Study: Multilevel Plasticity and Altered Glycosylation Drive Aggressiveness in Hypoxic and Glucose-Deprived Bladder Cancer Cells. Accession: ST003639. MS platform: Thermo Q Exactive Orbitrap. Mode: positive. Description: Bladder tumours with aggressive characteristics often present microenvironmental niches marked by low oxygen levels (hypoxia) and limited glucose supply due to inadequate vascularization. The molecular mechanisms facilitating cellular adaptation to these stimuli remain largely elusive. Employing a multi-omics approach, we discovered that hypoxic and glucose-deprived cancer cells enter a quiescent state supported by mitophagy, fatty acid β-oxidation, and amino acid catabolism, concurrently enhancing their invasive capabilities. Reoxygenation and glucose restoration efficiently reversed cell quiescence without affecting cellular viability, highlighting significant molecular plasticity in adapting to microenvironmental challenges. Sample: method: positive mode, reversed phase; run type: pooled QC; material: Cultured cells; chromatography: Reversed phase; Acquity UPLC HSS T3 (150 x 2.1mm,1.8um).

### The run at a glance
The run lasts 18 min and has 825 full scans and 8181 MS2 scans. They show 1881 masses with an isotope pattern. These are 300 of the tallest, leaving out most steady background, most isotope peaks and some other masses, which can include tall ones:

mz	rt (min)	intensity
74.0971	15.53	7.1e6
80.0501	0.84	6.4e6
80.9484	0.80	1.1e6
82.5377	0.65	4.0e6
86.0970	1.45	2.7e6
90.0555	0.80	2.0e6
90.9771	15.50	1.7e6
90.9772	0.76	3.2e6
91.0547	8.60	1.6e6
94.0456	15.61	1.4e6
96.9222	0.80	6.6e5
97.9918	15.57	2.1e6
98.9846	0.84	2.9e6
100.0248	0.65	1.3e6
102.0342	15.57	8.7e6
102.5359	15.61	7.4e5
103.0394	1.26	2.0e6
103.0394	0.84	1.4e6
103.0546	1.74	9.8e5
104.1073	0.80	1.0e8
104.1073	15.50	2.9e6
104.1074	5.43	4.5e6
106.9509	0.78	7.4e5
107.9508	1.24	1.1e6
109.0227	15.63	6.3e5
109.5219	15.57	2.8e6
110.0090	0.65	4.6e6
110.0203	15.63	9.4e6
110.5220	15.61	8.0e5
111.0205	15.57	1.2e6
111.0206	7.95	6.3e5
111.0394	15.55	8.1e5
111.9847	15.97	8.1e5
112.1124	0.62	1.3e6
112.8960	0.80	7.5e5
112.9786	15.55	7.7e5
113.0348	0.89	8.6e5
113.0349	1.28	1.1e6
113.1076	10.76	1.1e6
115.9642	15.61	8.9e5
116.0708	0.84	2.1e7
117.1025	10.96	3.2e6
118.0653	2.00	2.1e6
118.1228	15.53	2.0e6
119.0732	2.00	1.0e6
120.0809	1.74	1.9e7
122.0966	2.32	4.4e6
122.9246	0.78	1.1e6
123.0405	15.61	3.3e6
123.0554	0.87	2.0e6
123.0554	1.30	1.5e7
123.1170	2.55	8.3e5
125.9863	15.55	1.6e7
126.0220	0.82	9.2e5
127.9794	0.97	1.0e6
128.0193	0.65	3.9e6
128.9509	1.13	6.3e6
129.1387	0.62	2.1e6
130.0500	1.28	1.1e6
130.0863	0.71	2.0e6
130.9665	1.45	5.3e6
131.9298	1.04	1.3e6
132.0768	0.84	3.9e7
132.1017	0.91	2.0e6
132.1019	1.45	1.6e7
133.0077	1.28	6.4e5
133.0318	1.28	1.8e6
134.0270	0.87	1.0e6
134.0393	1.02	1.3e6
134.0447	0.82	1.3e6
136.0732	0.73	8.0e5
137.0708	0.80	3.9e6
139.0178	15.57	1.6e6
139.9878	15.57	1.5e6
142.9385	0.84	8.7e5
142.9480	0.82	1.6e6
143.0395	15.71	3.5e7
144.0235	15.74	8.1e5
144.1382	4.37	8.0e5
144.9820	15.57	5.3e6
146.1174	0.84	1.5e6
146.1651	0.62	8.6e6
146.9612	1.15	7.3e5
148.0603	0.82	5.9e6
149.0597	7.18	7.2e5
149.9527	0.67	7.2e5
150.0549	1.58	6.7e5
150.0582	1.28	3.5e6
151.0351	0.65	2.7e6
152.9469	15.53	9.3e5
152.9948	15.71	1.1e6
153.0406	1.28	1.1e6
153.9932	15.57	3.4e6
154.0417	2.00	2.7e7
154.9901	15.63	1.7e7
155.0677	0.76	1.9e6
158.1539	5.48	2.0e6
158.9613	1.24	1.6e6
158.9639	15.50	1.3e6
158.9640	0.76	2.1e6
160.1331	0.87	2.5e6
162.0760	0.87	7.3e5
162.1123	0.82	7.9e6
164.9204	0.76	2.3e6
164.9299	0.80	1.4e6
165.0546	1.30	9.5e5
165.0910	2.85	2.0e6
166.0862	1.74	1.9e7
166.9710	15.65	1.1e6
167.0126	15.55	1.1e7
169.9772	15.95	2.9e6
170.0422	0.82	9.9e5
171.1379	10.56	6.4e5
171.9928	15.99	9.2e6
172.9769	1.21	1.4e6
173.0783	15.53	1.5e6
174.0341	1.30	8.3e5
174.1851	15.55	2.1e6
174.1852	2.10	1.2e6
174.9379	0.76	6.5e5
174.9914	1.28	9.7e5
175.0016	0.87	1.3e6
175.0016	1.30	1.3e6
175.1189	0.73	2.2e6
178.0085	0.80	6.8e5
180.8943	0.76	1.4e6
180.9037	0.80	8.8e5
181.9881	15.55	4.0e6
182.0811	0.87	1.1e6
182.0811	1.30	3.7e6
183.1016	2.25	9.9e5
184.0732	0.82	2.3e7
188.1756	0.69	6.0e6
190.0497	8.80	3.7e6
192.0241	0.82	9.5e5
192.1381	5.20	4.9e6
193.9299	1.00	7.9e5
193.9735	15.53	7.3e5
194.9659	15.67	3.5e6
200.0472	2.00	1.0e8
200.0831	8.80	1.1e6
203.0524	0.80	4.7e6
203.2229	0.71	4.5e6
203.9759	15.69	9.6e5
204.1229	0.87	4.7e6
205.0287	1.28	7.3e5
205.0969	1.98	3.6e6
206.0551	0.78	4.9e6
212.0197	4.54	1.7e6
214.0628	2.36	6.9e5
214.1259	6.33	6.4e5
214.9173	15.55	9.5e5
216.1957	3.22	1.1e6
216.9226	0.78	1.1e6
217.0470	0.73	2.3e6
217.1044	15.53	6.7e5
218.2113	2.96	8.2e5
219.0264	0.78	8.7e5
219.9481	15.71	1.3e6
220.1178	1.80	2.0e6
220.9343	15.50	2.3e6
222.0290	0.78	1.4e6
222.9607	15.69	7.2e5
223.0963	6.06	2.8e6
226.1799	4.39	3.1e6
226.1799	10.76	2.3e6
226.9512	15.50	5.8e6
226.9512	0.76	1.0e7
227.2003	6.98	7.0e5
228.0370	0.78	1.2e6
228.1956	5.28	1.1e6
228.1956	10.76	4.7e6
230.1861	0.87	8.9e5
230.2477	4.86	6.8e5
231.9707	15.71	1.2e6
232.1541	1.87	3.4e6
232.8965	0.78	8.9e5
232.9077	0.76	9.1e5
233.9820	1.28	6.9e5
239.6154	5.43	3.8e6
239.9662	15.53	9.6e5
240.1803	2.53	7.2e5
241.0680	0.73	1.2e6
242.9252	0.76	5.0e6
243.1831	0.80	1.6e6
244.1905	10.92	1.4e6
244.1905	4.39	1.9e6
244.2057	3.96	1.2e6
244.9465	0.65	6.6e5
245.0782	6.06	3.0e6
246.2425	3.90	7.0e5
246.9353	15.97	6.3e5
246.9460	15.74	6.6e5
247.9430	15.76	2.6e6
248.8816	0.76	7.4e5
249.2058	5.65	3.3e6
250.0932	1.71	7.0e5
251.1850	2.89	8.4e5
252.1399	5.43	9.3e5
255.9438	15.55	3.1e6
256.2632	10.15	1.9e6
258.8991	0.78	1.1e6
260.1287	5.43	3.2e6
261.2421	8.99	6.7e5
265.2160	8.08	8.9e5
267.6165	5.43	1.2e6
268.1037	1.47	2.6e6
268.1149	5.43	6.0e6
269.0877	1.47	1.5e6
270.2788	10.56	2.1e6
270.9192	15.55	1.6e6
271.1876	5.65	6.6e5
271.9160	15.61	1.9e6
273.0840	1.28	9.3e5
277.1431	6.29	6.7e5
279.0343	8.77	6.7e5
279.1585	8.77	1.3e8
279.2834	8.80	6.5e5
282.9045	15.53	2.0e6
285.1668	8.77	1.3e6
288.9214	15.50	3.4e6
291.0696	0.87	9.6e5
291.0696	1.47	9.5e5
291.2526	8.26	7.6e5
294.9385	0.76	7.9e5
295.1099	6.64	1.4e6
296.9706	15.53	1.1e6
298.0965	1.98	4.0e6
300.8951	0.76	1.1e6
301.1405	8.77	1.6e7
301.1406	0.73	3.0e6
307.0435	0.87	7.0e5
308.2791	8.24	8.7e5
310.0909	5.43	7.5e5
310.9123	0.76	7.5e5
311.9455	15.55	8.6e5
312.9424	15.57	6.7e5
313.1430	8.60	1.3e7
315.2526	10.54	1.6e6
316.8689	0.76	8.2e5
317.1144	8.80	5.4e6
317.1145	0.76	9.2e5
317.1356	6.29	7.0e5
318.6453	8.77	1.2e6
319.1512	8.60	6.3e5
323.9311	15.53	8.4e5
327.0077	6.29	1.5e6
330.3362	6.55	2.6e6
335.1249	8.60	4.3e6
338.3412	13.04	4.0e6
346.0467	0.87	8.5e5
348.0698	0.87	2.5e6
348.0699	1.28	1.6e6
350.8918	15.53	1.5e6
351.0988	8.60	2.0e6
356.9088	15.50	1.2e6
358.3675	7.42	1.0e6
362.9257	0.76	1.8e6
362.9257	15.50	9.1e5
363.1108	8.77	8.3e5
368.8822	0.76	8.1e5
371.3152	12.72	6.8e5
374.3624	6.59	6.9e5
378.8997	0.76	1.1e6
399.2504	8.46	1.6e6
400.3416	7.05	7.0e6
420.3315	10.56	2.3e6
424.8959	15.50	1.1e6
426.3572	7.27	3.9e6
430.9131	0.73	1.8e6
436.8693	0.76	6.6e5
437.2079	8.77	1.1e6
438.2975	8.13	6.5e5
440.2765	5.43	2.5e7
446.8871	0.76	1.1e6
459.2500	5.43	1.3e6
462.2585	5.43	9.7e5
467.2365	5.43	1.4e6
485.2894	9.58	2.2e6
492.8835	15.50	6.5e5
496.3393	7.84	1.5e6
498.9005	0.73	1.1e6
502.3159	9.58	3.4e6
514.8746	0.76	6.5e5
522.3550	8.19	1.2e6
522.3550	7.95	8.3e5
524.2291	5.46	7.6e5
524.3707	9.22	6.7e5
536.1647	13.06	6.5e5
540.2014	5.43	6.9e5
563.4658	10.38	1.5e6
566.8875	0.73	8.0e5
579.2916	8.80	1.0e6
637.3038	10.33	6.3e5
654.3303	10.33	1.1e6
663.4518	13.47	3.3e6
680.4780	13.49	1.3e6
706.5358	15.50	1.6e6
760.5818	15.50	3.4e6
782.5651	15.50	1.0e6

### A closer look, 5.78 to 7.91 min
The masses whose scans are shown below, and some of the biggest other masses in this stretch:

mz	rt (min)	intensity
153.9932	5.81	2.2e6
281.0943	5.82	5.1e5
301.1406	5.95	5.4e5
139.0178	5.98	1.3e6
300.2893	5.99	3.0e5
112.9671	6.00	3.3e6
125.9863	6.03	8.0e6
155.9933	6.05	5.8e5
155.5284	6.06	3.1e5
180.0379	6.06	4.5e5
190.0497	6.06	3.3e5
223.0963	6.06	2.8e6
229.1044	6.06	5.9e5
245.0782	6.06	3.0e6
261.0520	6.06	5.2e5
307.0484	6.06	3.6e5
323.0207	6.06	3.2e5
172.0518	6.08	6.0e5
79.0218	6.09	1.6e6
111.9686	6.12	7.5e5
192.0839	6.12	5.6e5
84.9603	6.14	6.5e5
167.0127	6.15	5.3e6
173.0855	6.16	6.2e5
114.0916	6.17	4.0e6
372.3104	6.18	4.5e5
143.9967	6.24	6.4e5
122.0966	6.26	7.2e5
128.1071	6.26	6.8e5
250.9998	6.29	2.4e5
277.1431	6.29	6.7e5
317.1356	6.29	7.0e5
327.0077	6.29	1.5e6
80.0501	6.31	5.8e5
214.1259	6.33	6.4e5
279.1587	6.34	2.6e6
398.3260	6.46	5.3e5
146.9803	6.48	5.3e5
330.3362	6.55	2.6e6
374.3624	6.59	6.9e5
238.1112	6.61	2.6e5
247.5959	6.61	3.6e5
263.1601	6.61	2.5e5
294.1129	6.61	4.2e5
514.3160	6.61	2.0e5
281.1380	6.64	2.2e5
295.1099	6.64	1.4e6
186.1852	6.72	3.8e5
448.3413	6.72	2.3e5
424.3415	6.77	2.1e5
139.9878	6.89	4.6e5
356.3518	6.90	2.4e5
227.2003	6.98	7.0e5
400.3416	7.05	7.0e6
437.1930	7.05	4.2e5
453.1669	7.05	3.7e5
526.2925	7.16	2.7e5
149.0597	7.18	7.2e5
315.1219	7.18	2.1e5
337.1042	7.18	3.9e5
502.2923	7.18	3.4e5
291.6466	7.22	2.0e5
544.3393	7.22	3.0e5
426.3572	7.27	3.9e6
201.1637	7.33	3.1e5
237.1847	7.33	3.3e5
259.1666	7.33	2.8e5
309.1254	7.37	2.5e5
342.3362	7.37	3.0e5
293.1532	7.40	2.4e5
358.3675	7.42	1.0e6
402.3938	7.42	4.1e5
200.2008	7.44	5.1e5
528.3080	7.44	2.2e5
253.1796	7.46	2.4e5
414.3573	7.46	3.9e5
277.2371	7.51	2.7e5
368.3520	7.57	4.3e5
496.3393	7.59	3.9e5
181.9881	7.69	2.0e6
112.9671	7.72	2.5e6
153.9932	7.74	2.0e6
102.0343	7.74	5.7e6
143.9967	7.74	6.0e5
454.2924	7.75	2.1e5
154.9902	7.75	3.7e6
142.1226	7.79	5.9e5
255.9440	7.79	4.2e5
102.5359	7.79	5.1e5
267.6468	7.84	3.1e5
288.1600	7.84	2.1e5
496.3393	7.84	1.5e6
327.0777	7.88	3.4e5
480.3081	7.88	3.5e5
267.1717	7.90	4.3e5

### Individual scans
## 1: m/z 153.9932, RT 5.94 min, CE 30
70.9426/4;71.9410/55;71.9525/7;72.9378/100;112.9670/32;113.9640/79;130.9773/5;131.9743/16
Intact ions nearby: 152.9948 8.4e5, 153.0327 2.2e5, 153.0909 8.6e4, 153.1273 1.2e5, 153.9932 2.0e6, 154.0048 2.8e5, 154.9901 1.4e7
Reads as inorganic or metal-containing ion. (p = 0.80)

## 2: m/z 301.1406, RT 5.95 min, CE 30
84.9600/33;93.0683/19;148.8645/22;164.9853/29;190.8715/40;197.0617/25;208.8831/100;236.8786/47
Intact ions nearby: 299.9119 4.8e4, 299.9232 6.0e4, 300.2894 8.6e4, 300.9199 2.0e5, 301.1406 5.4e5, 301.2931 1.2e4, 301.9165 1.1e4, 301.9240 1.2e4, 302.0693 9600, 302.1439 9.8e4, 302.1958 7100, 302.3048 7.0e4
Composition C16H22NaO4+; not identified further. This ion alone may not settle the call. Some main peaks are unassigned, so the spectrum may be mixed.

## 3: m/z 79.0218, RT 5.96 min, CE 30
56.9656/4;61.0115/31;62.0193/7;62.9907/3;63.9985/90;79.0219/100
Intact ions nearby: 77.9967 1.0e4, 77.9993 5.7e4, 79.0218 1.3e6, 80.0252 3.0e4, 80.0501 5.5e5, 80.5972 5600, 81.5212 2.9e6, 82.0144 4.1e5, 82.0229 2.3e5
Tentative composition C2H7OS+. (p = 0.90).
Annotated peaks: 61.0115: C2H5S+; 79.0219: precursor
Structure candidates for C2H6OS [M+H]+, most likely first: Dimethyl sulfoxide, C[S+](C)[O-]: 0.41; 2-Mercaptoethanol, OCCS: 0.04; other: 0.55

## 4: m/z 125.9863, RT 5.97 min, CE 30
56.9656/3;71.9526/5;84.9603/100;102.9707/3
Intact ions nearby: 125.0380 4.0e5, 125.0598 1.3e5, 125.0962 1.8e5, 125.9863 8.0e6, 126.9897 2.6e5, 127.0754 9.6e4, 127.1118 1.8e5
Reads as inorganic or metal-containing ion. (p = 0.65)

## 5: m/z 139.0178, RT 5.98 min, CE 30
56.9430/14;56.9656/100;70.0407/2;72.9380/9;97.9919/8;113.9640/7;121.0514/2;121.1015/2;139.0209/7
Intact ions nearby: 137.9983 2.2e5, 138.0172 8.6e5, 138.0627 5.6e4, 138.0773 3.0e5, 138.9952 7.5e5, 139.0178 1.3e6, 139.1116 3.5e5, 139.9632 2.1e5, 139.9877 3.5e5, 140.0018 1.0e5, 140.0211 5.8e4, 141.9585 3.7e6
Reads as inorganic or metal-containing ion. (p = 0.80) The spectrum may be mixed.

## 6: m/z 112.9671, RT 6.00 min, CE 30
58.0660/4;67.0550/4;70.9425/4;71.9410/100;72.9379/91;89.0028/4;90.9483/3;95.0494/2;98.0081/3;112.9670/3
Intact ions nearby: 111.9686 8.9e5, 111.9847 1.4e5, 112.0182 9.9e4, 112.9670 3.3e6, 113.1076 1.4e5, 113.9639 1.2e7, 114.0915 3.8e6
Reads as inorganic or metal-containing ion. (p = 0.80)

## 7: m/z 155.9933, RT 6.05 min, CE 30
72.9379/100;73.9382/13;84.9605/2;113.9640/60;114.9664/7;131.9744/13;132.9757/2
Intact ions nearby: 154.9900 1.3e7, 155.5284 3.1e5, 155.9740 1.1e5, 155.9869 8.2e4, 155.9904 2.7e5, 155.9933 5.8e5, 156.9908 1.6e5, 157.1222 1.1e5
Reads as inorganic or metal-containing ion. (p = 0.80) The spectrum may be mixed.

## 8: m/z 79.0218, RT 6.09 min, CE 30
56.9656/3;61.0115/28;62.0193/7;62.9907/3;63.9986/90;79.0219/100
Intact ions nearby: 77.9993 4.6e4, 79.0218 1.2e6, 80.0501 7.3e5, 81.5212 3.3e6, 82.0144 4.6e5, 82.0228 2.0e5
Tentative composition C2H7OS+. (p = 0.90).
Annotated peaks: 61.0115: C2H5S+; 79.0219: precursor
Structure candidates for C2H6OS [M+H]+, most likely first: Dimethyl sulfoxide, C[S+](C)[O-]: 0.41; 2-Mercaptoethanol, OCCS: 0.04; other: 0.55

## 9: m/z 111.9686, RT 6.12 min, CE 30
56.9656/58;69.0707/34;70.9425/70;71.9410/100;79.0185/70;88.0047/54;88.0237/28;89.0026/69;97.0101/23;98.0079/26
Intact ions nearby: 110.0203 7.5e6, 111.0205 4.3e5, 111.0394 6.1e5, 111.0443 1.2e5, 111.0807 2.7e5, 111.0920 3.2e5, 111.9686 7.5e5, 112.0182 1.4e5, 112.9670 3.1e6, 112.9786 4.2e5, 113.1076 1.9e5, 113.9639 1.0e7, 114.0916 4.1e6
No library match. No formula scored well.

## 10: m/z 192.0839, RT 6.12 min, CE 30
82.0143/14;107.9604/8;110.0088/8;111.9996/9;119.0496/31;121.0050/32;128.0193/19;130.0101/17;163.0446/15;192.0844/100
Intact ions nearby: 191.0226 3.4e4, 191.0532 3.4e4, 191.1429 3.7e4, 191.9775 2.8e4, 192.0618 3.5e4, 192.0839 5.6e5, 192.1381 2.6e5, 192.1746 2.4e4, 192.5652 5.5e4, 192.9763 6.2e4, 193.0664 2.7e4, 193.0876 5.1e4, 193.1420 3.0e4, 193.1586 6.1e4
Tentative composition C11H14NS+. The call may need more than this one scan.

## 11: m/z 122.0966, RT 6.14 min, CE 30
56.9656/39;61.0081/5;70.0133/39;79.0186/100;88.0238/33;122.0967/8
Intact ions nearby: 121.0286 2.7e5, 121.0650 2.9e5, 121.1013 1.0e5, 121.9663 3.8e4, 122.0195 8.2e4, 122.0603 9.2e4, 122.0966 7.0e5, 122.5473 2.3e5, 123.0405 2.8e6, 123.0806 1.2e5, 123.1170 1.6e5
Tentative composition C8H12N+. The call may need more than this one scan. Some main peaks are unassigned, so the spectrum may be mixed.

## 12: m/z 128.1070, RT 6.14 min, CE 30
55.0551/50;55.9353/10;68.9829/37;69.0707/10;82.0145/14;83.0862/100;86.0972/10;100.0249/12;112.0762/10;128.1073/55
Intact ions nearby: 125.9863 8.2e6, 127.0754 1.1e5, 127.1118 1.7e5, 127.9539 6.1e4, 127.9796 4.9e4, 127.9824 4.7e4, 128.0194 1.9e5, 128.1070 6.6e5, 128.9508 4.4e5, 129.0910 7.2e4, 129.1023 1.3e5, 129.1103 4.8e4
Tentative composition C7H14NO+. (p = 0.86).
Annotated peaks: 55.0551: C4H7+; 69.0707: C5H9+; 83.0862: C6H11+; 86.0972: C5H12N+; 112.0762: C6H10NO+; 128.1073: precursor
Structure candidates for C7H13NO [M+H]+, most likely first: N-Cyclohexylformamide, O=CNC1CCCCC1: 0.29; Cyclohexanecarboxamide, NC(=O)C1CCCCC1: 0.05; other: 0.66

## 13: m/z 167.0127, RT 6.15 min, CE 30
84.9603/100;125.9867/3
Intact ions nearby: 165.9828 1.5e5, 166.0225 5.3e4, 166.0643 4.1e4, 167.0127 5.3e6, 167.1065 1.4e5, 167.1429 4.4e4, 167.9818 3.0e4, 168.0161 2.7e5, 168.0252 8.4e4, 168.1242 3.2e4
Reads as inorganic or metal-containing ion. (p = 0.80)

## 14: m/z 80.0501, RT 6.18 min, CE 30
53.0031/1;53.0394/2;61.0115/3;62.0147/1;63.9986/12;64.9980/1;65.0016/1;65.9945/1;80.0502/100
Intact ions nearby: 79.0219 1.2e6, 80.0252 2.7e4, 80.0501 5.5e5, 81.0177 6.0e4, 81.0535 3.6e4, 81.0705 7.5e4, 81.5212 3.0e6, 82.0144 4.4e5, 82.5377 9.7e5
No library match. No formula scored well. Losses from the precursor: HCN to 53.0394. By mass alone: 53.0394 C4H5+.

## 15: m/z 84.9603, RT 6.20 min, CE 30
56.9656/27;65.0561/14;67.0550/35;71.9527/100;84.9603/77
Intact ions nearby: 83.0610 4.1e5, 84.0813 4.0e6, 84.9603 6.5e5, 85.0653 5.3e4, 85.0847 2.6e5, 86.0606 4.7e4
Reads as inorganic or metal-containing ion. (p = 0.80)

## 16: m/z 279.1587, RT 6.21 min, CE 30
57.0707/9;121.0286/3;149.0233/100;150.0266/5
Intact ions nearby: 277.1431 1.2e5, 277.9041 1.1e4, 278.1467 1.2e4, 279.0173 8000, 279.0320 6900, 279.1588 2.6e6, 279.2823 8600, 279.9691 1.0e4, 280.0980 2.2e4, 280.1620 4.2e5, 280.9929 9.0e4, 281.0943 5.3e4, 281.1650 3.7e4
[M+H]+ of C16H22O4; a weak lead is Dibutyl phthalate, CCCCOC(=O)c1ccccc1C(=O)OCCCC or something close to it. (p = 0.68). Class: Benzene and substituted derivatives.
Annotated peaks: 57.0707: C4H9+; 149.0233: C8H5O3+

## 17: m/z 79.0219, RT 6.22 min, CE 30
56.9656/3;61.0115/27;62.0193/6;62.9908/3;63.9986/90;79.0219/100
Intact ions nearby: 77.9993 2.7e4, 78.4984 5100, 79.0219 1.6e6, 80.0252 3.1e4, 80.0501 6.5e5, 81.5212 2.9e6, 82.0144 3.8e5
Tentative composition C2H7OS+. (p = 0.90).
Annotated peaks: 61.0115: C2H5S+; 79.0219: precursor
Structure candidates for C2H6OS [M+H]+, most likely first: Dimethyl sulfoxide, C[S+](C)[O-]: 0.41; 2-Mercaptoethanol, OCCS: 0.04; other: 0.55

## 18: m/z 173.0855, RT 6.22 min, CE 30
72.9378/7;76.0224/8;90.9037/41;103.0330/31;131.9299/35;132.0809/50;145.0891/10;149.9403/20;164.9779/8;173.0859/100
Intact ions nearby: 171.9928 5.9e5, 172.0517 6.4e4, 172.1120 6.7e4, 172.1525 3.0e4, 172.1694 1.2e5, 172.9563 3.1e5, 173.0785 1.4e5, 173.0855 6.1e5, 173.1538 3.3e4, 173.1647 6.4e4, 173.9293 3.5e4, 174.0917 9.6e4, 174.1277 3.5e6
Tentative composition C6H13N4S+. Some main peaks are unassigned, so the spectrum may be mixed. The spectrum may be mixed.

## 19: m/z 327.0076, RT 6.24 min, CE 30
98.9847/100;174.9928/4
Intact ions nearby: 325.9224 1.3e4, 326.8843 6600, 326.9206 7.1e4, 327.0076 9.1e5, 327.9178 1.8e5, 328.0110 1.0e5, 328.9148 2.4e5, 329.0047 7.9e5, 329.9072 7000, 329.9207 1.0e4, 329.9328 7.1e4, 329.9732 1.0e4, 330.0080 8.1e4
Tentative composition C9H19Cl3O4P+.

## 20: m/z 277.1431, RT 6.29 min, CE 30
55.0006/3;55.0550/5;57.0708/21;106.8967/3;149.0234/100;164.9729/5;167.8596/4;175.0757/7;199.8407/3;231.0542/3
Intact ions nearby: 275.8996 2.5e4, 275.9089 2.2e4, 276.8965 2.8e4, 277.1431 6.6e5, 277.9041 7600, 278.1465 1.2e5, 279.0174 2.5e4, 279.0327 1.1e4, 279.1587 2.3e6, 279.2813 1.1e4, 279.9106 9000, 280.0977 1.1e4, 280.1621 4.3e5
C16H21O4+; most likely C16H20O4 as [M+H]+. No structure assigned. (p = 0.71). Class: Benzene and substituted derivatives.
Annotated peaks: 55.0550: C4H7+; 57.0708: C4H9+; 149.0234: C8H5O3+; 175.0757: C11H11O2+
Structure candidates for C16H20O4 [M+H]+, most likely first: Phthalic acid, isobutyl 2-methylallyl ester, C=C(C)COC(=O)c1ccccc1C(=O)OCC(C)C: 0.09; C=C(C)COC(=O)c1ccccc1C(=O)OCCCC (in silico): 0.04; other: 0.87

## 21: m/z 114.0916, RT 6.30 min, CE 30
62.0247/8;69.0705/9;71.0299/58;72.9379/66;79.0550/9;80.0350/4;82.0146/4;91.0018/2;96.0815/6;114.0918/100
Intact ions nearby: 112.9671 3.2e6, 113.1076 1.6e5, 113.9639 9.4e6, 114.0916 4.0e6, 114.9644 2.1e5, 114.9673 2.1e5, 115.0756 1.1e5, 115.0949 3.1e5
Tentative composition C6H12NO+. Some main peaks are unassigned, so the spectrum may be mixed. The spectrum may be mixed.

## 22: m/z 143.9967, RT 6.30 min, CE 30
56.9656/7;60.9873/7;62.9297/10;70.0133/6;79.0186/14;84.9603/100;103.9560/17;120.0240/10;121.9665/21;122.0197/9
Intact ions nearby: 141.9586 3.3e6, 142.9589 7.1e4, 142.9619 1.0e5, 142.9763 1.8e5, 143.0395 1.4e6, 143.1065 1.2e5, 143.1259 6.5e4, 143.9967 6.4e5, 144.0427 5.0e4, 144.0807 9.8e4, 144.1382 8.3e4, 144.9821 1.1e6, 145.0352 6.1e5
Reads as inorganic or metal-containing ion. (p = 0.80)

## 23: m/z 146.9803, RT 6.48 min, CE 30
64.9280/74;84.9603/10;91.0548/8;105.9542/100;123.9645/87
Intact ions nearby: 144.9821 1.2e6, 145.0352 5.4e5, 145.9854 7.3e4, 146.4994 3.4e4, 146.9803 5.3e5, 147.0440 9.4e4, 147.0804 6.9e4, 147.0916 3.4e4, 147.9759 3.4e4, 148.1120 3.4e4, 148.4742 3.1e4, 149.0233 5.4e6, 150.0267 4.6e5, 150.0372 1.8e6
Reads as inorganic or metal-containing ion. (p = 0.65)

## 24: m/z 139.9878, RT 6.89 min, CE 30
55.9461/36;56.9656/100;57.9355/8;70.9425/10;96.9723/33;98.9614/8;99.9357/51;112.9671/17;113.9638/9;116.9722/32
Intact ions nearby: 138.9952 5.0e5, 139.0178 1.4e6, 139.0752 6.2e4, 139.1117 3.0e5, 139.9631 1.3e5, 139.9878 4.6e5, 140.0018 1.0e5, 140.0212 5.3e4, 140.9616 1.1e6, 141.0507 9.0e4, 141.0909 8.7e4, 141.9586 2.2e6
Reads as inorganic or metal-containing ion. (p = 0.80)

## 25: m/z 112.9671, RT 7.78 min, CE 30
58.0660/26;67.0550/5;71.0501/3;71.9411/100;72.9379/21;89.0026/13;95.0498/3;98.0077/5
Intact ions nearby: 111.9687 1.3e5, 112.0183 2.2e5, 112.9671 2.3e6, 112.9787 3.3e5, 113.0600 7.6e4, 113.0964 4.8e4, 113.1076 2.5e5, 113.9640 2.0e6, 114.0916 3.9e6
Reads as inorganic or metal-containing ion. A better scan would help confirm this. (p = 0.78)

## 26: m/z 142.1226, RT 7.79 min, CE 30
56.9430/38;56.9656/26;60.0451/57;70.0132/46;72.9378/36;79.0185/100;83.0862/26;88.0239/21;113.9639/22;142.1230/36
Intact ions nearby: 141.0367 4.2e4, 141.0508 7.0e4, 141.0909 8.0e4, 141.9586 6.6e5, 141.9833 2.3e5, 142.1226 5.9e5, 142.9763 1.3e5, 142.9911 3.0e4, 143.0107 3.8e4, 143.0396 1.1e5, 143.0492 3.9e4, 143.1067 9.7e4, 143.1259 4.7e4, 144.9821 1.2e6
Composition C8H16NO+; not identified further. Some main peaks are unassigned, so the spectrum may be mixed. The spectrum may be mixed.

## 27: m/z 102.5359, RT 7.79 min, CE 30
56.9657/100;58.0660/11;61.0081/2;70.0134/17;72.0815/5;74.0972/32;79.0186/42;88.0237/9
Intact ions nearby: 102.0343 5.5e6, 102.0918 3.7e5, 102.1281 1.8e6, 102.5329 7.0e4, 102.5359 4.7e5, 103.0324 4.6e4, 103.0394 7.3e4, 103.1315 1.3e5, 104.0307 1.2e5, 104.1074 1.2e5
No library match. No formula scored well. The spectrum may be mixed.

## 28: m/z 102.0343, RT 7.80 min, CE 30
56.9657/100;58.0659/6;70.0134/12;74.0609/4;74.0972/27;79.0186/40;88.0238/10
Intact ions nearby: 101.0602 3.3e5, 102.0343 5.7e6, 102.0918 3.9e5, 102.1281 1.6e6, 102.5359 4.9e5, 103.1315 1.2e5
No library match. No formula scored well.

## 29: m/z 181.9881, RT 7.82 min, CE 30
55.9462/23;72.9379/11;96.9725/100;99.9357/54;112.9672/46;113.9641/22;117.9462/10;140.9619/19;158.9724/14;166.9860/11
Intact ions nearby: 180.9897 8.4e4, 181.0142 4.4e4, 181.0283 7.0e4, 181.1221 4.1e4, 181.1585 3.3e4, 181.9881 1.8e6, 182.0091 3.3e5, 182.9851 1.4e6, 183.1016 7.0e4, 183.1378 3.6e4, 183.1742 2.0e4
Reads as inorganic or metal-containing ion. (p = 0.80)

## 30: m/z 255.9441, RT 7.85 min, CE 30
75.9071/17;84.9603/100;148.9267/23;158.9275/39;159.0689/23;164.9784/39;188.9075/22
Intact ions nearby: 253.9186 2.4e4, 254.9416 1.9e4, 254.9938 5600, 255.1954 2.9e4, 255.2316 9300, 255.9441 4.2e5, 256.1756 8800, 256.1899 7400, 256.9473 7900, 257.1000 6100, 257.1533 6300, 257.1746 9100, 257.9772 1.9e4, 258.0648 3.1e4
Reads as inorganic or metal-containing ion. A better scan would help confirm this. (p = 0.78)

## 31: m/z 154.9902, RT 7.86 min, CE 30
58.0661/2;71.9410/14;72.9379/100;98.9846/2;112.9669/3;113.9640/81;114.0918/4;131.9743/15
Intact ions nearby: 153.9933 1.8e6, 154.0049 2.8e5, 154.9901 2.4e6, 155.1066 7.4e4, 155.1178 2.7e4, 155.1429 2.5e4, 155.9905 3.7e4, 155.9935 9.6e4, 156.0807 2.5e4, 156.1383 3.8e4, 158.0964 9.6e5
Reads as inorganic or metal-containing ion. (p = 0.80)

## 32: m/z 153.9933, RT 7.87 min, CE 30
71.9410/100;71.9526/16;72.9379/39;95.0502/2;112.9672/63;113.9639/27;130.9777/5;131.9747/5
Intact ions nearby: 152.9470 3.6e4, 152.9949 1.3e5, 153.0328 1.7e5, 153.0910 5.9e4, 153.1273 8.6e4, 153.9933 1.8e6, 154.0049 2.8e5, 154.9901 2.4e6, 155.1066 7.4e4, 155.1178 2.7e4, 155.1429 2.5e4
Reads as inorganic or metal-containing ion. (p = 0.80)

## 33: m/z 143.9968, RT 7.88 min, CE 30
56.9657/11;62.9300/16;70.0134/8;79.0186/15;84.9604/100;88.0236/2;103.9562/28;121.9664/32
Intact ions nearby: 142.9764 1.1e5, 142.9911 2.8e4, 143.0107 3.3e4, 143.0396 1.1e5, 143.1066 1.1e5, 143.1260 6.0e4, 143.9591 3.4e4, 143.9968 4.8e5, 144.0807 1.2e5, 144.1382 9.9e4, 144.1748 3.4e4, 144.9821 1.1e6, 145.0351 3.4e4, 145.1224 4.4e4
Reads as inorganic or metal-containing ion. (p = 0.80)

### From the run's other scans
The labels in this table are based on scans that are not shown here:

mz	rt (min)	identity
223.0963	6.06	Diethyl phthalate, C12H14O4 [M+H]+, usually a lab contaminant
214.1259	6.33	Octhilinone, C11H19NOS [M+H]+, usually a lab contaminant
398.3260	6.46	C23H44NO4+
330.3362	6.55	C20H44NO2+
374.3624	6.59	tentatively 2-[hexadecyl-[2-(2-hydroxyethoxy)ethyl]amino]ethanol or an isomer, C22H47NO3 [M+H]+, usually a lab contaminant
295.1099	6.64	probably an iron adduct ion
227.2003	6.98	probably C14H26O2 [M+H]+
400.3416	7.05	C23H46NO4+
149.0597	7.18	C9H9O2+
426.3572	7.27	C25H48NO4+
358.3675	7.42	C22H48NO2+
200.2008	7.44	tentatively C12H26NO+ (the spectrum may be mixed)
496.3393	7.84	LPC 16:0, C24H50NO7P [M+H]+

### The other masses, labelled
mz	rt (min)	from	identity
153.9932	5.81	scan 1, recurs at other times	probably an inorganic or metal-containing ion (perhaps background, or a peak's tail)
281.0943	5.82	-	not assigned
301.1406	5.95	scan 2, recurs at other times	probably C16H22NaO4+ (the spectrum may be mixed) (perhaps background, or a peak's tail)
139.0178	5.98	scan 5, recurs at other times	probably an inorganic or metal-containing ion (perhaps background, or a peak's tail)
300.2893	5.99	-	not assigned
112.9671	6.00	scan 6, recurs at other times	probably an inorganic or metal-containing ion (perhaps background, or a peak's tail)
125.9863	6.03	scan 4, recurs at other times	probably an inorganic or metal-containing ion (perhaps background, or a peak's tail)
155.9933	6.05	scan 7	probably an inorganic or metal-containing ion
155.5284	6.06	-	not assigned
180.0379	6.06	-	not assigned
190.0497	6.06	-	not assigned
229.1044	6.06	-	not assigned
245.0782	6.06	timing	probably [M+Na]+ of the molecule that gives 223.0963 (Diethyl phthalate), usually a lab contaminant
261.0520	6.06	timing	probably [M+K]+ of the molecule that gives 223.0963 (Diethyl phthalate), usually a lab contaminant
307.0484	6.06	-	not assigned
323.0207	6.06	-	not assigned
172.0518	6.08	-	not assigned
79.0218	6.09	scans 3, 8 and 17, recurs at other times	tentatively C2H7OS+ (perhaps background, or a peak's tail)
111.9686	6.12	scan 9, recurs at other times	not assigned (perhaps background, or a peak's tail)
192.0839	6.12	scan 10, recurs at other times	tentatively C11H14NS+ (perhaps background, or a peak's tail)
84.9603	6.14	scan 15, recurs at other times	probably an inorganic or metal-containing ion (perhaps background, or a peak's tail)
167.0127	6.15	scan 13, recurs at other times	probably an inorganic or metal-containing ion (perhaps background, or a peak's tail)
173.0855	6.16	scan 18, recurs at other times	tentatively C6H13N4S+ (the spectrum may be mixed) (perhaps background, or a peak's tail)
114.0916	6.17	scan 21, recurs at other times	tentatively C6H12NO+ (the spectrum may be mixed) (perhaps background, or a peak's tail)
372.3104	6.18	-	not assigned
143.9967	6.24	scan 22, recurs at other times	probably an inorganic or metal-containing ion (perhaps background, or a peak's tail)
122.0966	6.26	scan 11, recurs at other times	tentatively C8H12N+ (the spectrum may be mixed) (perhaps background, or a peak's tail)
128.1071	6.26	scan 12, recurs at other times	tentatively C7H14NO+ (perhaps background, or a peak's tail)
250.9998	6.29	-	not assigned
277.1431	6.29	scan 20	probably C16H20O4 [M+H]+
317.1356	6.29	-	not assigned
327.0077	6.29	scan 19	tentatively C9H19Cl3O4P+
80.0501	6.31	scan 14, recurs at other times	not assigned (perhaps background, or a peak's tail)
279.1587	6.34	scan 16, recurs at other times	tentatively Dibutyl phthalate or an isomer, C16H22O4 [M+H]+, usually a lab contaminant (perhaps background, or a peak's tail)
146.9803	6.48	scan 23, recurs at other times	probably an inorganic or metal-containing ion (perhaps background, or a peak's tail)
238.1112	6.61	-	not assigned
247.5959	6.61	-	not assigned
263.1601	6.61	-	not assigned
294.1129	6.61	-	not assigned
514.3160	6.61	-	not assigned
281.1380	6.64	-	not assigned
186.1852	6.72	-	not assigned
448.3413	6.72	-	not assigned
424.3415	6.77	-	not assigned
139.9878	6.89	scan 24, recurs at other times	probably an inorganic or metal-containing ion (perhaps background, or a peak's tail)
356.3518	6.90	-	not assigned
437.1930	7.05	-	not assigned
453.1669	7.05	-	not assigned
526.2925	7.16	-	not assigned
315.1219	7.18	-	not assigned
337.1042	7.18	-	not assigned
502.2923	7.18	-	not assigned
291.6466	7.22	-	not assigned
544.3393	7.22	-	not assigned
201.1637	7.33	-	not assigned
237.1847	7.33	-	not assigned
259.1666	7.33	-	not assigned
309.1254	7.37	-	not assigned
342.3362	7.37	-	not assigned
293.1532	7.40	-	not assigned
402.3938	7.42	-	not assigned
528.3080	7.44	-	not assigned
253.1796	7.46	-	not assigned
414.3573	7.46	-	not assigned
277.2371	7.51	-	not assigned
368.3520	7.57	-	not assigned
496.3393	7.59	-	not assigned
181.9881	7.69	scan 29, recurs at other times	probably an inorganic or metal-containing ion (perhaps background, or a peak's tail)
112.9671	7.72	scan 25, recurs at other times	probably an inorganic or metal-containing ion (perhaps background, or a peak's tail)
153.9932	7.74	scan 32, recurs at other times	probably an inorganic or metal-containing ion (perhaps background, or a peak's tail)
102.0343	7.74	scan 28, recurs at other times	not assigned (perhaps background, or a peak's tail)
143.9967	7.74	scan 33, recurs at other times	probably an inorganic or metal-containing ion (perhaps background, or a peak's tail)
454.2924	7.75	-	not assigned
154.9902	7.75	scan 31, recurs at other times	probably an inorganic or metal-containing ion (perhaps background, or a peak's tail)
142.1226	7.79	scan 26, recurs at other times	probably C8H16NO+ (the spectrum may be mixed) (perhaps background, or a peak's tail)
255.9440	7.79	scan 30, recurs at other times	probably an inorganic or metal-containing ion (perhaps background, or a peak's tail)
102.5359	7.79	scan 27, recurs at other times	not assigned (perhaps background, or a peak's tail)
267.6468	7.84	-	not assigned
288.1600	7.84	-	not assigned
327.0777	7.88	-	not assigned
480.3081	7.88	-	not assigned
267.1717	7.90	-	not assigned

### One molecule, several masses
- At 6.06 min, 3 masses probably come from one molecule, Diethyl phthalate (C12H14O4), usually a lab contaminant: 223.0963 [M+H]+, 245.0782 [M+Na]+ and 261.0520 [M+K]+.